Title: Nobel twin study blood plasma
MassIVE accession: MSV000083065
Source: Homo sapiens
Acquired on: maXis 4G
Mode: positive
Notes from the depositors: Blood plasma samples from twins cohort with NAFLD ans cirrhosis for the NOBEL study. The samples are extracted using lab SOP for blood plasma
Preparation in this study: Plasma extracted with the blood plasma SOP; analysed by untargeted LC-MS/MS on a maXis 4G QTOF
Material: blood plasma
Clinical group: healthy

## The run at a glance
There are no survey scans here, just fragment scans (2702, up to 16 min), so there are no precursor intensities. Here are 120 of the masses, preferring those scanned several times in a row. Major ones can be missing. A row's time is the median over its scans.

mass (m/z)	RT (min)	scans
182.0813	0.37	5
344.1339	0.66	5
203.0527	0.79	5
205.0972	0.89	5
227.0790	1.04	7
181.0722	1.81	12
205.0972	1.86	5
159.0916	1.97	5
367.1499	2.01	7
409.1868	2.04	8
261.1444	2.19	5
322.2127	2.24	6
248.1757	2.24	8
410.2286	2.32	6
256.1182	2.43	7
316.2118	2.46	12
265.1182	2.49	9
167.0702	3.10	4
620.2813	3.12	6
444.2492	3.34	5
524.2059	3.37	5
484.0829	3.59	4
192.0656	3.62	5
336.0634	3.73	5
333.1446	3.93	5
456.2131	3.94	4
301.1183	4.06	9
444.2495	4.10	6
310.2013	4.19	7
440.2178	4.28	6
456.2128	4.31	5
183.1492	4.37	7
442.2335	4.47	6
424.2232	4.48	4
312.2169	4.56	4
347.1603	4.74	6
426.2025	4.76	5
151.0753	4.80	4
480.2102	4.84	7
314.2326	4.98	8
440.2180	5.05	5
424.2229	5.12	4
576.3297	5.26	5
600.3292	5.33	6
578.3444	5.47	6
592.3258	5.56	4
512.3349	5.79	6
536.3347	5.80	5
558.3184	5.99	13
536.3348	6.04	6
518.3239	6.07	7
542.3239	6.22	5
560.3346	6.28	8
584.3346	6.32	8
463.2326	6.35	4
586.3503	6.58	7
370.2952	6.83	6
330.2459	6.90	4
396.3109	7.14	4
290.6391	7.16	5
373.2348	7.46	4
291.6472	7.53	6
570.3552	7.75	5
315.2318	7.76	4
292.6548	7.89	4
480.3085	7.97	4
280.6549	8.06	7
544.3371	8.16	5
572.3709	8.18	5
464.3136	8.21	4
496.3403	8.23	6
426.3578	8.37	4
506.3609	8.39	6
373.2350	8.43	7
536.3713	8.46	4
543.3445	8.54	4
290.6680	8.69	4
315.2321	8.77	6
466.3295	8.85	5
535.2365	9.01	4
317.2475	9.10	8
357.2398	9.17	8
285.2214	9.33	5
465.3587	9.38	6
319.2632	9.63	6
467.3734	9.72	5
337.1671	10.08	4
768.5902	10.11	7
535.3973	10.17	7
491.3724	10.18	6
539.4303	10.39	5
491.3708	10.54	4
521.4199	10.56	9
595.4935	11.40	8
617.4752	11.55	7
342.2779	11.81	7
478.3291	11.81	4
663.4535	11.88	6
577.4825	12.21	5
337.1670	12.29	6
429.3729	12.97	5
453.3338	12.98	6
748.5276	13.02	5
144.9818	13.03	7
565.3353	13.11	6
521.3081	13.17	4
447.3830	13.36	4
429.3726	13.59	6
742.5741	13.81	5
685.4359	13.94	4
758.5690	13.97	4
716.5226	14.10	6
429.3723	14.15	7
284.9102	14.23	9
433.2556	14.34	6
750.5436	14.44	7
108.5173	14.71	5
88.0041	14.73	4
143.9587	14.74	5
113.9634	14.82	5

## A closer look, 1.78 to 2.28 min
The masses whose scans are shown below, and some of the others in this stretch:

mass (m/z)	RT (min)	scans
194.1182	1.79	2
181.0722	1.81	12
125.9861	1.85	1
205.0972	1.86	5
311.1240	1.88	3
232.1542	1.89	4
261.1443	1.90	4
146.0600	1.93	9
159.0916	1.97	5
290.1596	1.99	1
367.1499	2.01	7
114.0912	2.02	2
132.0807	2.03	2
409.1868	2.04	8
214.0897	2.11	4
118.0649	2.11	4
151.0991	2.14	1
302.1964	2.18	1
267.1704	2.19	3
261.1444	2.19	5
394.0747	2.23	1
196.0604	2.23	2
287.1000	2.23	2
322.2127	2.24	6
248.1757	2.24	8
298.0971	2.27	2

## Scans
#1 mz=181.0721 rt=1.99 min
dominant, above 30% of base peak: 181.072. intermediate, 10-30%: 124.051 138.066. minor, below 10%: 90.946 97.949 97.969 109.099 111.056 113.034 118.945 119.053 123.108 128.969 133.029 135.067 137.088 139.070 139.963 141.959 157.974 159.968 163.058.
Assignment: Tentative composition C7H9N4O2+. Estimated probability 0.66.
Possible structures for C7H8N4O2 [M+H]+ (probability):
0.26 Paraxanthine, Cn1c(O)nc2ncn(C)c2c1=O
0.07 Theophylline, Cn1c(=O)c2[nH]cnc2n(C)c1=O
0.67 none of these
Assigned peaks:
111.056 = C5H7N2O+ loss of C2H2N2O
113.034 = C4H5N2O2+ loss of C3H4N2
124.051 = C5H6N3O+ loss of C2H3NO
135.067 = C6H7N4+ loss of CH2O2
138.066 = C6H8N3O+ loss of HNCO
181.072 = C7H9N4O2+ precursor

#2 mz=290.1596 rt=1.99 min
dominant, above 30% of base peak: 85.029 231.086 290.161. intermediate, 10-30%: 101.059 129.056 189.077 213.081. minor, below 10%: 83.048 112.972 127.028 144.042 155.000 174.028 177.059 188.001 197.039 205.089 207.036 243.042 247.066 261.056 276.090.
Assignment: Mass differences fit C3H9N to 231.086. Fragments with one fitting formula: 101.059 C5H9O2+. No confident formula. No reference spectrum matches.

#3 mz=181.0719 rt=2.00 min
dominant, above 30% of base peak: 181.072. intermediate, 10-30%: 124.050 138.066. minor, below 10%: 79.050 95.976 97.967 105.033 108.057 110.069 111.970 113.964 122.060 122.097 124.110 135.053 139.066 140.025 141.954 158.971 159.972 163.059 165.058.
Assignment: Ion C7H9N4O2+, likely [M+H]+ of C7H8N4O2; structure open.

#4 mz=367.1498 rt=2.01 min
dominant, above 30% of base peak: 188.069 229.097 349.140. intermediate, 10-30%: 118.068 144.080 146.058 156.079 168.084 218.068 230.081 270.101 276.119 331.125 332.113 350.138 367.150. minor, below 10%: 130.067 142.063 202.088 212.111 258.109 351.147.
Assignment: The ion is C17H23N2O7+. Estimated probability 0.99.
Assigned peaks:
144.080 = C10H10N+
156.079 = C11H10N+
188.069 = C11H10NO2+ loss of C6H13NO5
218.068 = C11H10N2O3+•
229.097 = C13H13N2O2+ loss of C4H10O5
230.081 = C13H12NO3+ loss of C4H11NO4
332.113 = C17H18NO6+ loss of H2O + NH3
367.150 = C17H23N2O7+ precursor

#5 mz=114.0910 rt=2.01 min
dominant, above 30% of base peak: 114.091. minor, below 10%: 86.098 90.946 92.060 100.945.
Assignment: Tentative composition C6H12NO+. A better scan would help confirm this.

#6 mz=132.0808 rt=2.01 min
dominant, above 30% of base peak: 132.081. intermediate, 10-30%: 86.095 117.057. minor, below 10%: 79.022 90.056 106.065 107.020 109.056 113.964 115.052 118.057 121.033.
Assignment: Tentative composition C9H10N+.

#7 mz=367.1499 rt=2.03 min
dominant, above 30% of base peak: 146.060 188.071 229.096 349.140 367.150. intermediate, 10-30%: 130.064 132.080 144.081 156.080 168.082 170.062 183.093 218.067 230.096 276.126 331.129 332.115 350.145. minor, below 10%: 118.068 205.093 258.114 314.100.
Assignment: The ion is C17H23N2O7+.

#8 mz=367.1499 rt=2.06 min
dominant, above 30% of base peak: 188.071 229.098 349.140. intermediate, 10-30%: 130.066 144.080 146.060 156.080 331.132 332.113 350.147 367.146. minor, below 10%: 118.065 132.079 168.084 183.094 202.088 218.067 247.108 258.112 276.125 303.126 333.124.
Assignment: Tentative composition C17H23N2O7+. A better scan would help confirm this.

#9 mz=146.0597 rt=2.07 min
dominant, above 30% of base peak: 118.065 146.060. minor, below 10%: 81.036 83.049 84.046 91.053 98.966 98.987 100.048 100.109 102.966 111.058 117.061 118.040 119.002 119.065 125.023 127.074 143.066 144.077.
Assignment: The ion is C9H8NO+. A better scan would help confirm this. Estimated probability 0.96.
Assigned peaks:
118.065 = C8H8N+ loss of CO
146.060 = C9H8NO+ precursor

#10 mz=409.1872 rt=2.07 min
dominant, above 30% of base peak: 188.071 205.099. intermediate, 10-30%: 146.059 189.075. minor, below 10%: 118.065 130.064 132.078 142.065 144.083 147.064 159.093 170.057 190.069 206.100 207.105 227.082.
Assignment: The ion is C22H25N4O4+. Estimated probability 0.99.
Assigned peaks:
118.065 = C8H8N+
146.059 = C9H8NO+
188.071 = C11H10NO2+

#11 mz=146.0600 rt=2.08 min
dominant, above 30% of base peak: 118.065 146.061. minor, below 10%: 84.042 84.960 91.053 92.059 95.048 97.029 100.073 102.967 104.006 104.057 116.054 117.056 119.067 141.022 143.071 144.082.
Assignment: The ion is C9H8NO+. A better scan would help confirm this. Estimated probability 0.98.
Assigned peaks:
118.065 = C8H8N+ loss of CO
146.061 = C9H8NO+ precursor

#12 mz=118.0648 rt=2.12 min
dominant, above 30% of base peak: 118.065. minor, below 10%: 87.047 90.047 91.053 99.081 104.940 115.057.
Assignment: The ion is C8H8N+. A better scan would help confirm this.

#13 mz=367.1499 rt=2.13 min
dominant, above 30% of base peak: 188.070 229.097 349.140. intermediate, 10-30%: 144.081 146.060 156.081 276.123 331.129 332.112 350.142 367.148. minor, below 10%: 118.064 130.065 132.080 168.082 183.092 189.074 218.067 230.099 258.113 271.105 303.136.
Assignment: The ion is C17H23N2O7+. Estimated probability 1.00.
Assigned peaks:
130.065 = C9H8N+
132.080 = C9H10N+
144.081 = C10H10N+
146.060 = C9H8NO+
156.081 = C11H10N+
183.092 = C12H11N2+ loss of C5H12O7
188.070 = C11H10NO2+ loss of C6H13NO5
229.097 = C13H13N2O2+ loss of C4H10O5
258.113 = C15H16NO3+ loss of C2H7NO4
276.123 = C15H18NO4+ loss of C2H5NO3
331.129 = C17H19N2O5+ loss of 2 H2O
332.112 = C17H18NO6+ loss of H2O + NH3
367.148 = C17H23N2O7+ precursor

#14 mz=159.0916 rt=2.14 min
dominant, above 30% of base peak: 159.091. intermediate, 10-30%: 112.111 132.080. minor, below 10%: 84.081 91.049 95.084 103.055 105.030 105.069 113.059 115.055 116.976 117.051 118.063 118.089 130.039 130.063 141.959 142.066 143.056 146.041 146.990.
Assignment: Ion C10H11N2+, likely [M+H]+ of C10H10N2; structure open.

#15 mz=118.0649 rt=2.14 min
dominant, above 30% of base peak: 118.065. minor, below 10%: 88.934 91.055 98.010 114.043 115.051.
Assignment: Tentative composition C8H8N+.

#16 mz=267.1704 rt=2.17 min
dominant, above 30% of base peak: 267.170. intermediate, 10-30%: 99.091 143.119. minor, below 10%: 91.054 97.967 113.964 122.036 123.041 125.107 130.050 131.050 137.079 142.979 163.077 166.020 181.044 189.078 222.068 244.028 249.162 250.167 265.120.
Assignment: Tentative composition C14H23N2O3+. Estimated probability 0.65.
Possible structures for C14H22N2O3 [M+H]+ (probability):
0.22 1-(2-methoxyphenoxy)-3-piperazin-1-ylpropan-2-ol, COc1ccccc1OCC(O)CN1CCNCC1
0.08 1-(4-methoxyphenoxy)-3-piperazin-1-ylpropan-2-ol, COc1ccc(OCC(O)CN2CCNCC2)cc1
0.70 none of these
Assigned peaks:
91.054 = C7H7+ loss of C7H16N2O3
99.091 = C5H11N2+ loss of C9H12O3
125.107 = C7H13N2+ loss of C7H10O3
130.050 = C5H8NO3+ loss of C9H15N
267.170 = C14H23N2O3+ precursor

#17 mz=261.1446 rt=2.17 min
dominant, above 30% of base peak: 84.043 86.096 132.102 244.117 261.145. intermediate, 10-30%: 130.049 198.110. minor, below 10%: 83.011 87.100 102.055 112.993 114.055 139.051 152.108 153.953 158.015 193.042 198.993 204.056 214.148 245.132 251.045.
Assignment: [M+H]+ of C11H20N2O5; a weak lead is gamma-Glutamylleucine, CC(C)CC(NC(=O)CCC(N)C(=O)O)C(=O)O or something close to it. A better scan would help confirm this. Estimated probability 0.54.
Possible structures for C11H20N2O5 [M+H]+ (probability):
0.32 gamma-Glutamylleucine, CC(C)CC(NC(=O)CCC(N)C(=O)O)C(=O)O
0.23 gamma-Glu-Ile, CCC(C)C(NC(=O)CCC(N)C(=O)O)C(=O)O
0.03 2-[[(4S)-4-amino-4-carboxybutanoyl]amino]hexanoic acid, CCCCC(NC(=O)CCC(N)C(=O)O)C(=O)O
0.03 Glu-Leu, CC(C)CC(NC(=O)C(N)CCC(=O)O)C(=O)O
0.39 none of these
Assigned peaks:
84.043 = C4H6NO+ loss of C7H15NO4
86.096 = C5H12N+ loss of C6H9NO5
102.055 = C4H8NO2+ loss of C7H13NO3
114.055 = C5H8NO2+ loss of C6H13NO3
130.049 = C5H8NO3+ loss of C6H13NO2
132.102 = C6H14NO2+ loss of C5H7NO3
244.117 = C11H18NO5+ loss of NH3
261.145 = C11H21N2O5+ precursor

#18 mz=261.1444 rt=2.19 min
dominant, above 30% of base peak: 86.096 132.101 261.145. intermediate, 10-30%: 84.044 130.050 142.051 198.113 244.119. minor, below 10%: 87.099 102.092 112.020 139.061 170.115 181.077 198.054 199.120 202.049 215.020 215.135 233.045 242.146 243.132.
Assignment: [M+H]+ of C11H20N2O5; a weak lead is gamma-Glutamylleucine, CC(C)CC(NC(=O)CCC(N)C(=O)O)C(=O)O or something close to it. Estimated probability 0.55.
Assigned peaks:
84.044 = C4H6NO+ loss of C7H15NO4
86.096 = C5H12N+ loss of C6H9NO5
130.050 = C5H8NO3+ loss of C6H13NO2
132.101 = C6H14NO2+ loss of C5H7NO3
142.051 = C6H8NO3+ loss of C5H13NO2
198.113 = C10H16NO3+ loss of CH5NO2
261.145 = C11H21N2O5+ precursor

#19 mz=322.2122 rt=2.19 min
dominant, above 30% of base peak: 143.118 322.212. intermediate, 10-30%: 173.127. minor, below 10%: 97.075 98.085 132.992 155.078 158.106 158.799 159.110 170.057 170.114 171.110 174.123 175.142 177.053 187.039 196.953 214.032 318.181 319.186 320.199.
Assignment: [M+H]+ of C17H27N3O3; best candidate, uncertain: O-Desarylranolazine, Cc1cccc(C)c1NC(=O)CN1CCN(CC(O)CO)CC1. Estimated probability 0.51.
Possible structures for C17H27N3O3 [M+H]+ (probability):
0.51 O-Desarylranolazine, Cc1cccc(C)c1NC(=O)CN1CCN(CC(O)CO)CC1
0.49 none of these
Assigned peaks:
97.075 = C5H9N2+
143.118 = C7H15N2O+ loss of C10H13NO2
173.127 = C8H17N2O2+ loss of C9H11NO
174.123 = C7H16N3O2+ loss of C10H12O
322.212 = C17H28N3O3+ precursor

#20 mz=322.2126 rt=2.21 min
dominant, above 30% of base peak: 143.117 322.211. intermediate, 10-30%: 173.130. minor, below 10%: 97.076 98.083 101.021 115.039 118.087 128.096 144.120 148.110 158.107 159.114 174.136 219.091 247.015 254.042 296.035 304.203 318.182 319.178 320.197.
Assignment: Ion C17H28N3O3+, likely [M+H]+ of C17H27N3O3; structure open.

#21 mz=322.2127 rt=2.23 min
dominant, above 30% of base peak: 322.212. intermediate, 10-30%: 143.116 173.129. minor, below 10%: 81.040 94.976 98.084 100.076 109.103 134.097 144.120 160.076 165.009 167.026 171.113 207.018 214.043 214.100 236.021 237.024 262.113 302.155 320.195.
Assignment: Tentative composition C17H28N3O3+.

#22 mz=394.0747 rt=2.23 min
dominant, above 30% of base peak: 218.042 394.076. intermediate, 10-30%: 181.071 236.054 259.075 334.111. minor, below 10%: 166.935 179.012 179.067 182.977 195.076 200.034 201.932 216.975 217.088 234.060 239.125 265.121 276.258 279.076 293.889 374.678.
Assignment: Tentative composition C15H17NNaO10+. Another ion of the same compound would help confirm this. Estimated probability 0.67.
Assigned peaks:
179.067 = C8H12NaO3+
200.034 = C11H6NO3+
218.042 = C9H9NNaO4+ loss of C6H8O6
234.060 = C8H12NO7+ loss of C7H5NaO3
236.054 = C11H10NO5+ loss of C4H7NaO5
394.076 = C15H17NNaO10+ precursor

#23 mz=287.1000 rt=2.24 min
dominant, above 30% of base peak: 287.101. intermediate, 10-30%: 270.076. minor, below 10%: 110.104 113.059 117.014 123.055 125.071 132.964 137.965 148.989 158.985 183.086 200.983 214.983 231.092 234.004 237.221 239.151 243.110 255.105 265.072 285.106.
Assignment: Tentative composition C13H16N2NaO4+. A better scan would help confirm this.

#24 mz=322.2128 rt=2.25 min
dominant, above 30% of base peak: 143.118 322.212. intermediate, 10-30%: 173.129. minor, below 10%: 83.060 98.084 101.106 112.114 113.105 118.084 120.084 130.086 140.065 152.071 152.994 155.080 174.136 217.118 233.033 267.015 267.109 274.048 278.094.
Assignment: Tentative composition C17H28N3O3+. Estimated probability 0.55.
Assigned peaks:
83.060 = C4H7N2+
101.106 = C5H13N2+
130.086 = C6H12NO2+ loss of C11H16N2O
143.118 = C7H15N2O+ loss of C10H13NO2
152.071 = C8H10NO2+ loss of C9H18N2O
173.129 = C8H17N2O2+ loss of C9H11NO
322.212 = C17H28N3O3+ precursor

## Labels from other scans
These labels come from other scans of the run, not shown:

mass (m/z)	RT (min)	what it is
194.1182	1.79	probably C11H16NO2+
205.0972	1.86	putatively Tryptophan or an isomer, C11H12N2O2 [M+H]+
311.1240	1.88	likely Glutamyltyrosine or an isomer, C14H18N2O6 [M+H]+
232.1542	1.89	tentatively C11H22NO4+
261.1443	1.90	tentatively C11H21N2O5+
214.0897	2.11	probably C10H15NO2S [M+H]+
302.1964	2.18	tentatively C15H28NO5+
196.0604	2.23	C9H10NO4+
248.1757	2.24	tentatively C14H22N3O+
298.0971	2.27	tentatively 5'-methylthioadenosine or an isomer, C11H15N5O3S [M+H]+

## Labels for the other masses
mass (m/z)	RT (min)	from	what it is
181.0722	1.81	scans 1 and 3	probably C7H8N4O2 [M+H]+
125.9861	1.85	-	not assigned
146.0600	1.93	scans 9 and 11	probably C9H8NO+
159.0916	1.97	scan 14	probably C10H10N2 [M+H]+
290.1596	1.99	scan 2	not assigned
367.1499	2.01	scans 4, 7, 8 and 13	C17H23N2O7+
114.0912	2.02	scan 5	tentatively C6H12NO+
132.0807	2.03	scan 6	tentatively C9H10N+
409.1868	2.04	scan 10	C22H25N4O4+
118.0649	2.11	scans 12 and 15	probably C8H8N+
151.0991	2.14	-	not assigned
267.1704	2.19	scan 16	tentatively C14H23N2O3+
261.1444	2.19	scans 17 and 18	tentatively gamma-Glutamylleucine or an isomer, C11H20N2O5 [M+H]+
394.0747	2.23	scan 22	tentatively C15H17NNaO10+
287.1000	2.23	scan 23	tentatively C13H16N2NaO4+
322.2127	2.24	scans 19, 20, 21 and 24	tentatively O-Desarylranolazine, C17H27N3O3 [M+H]+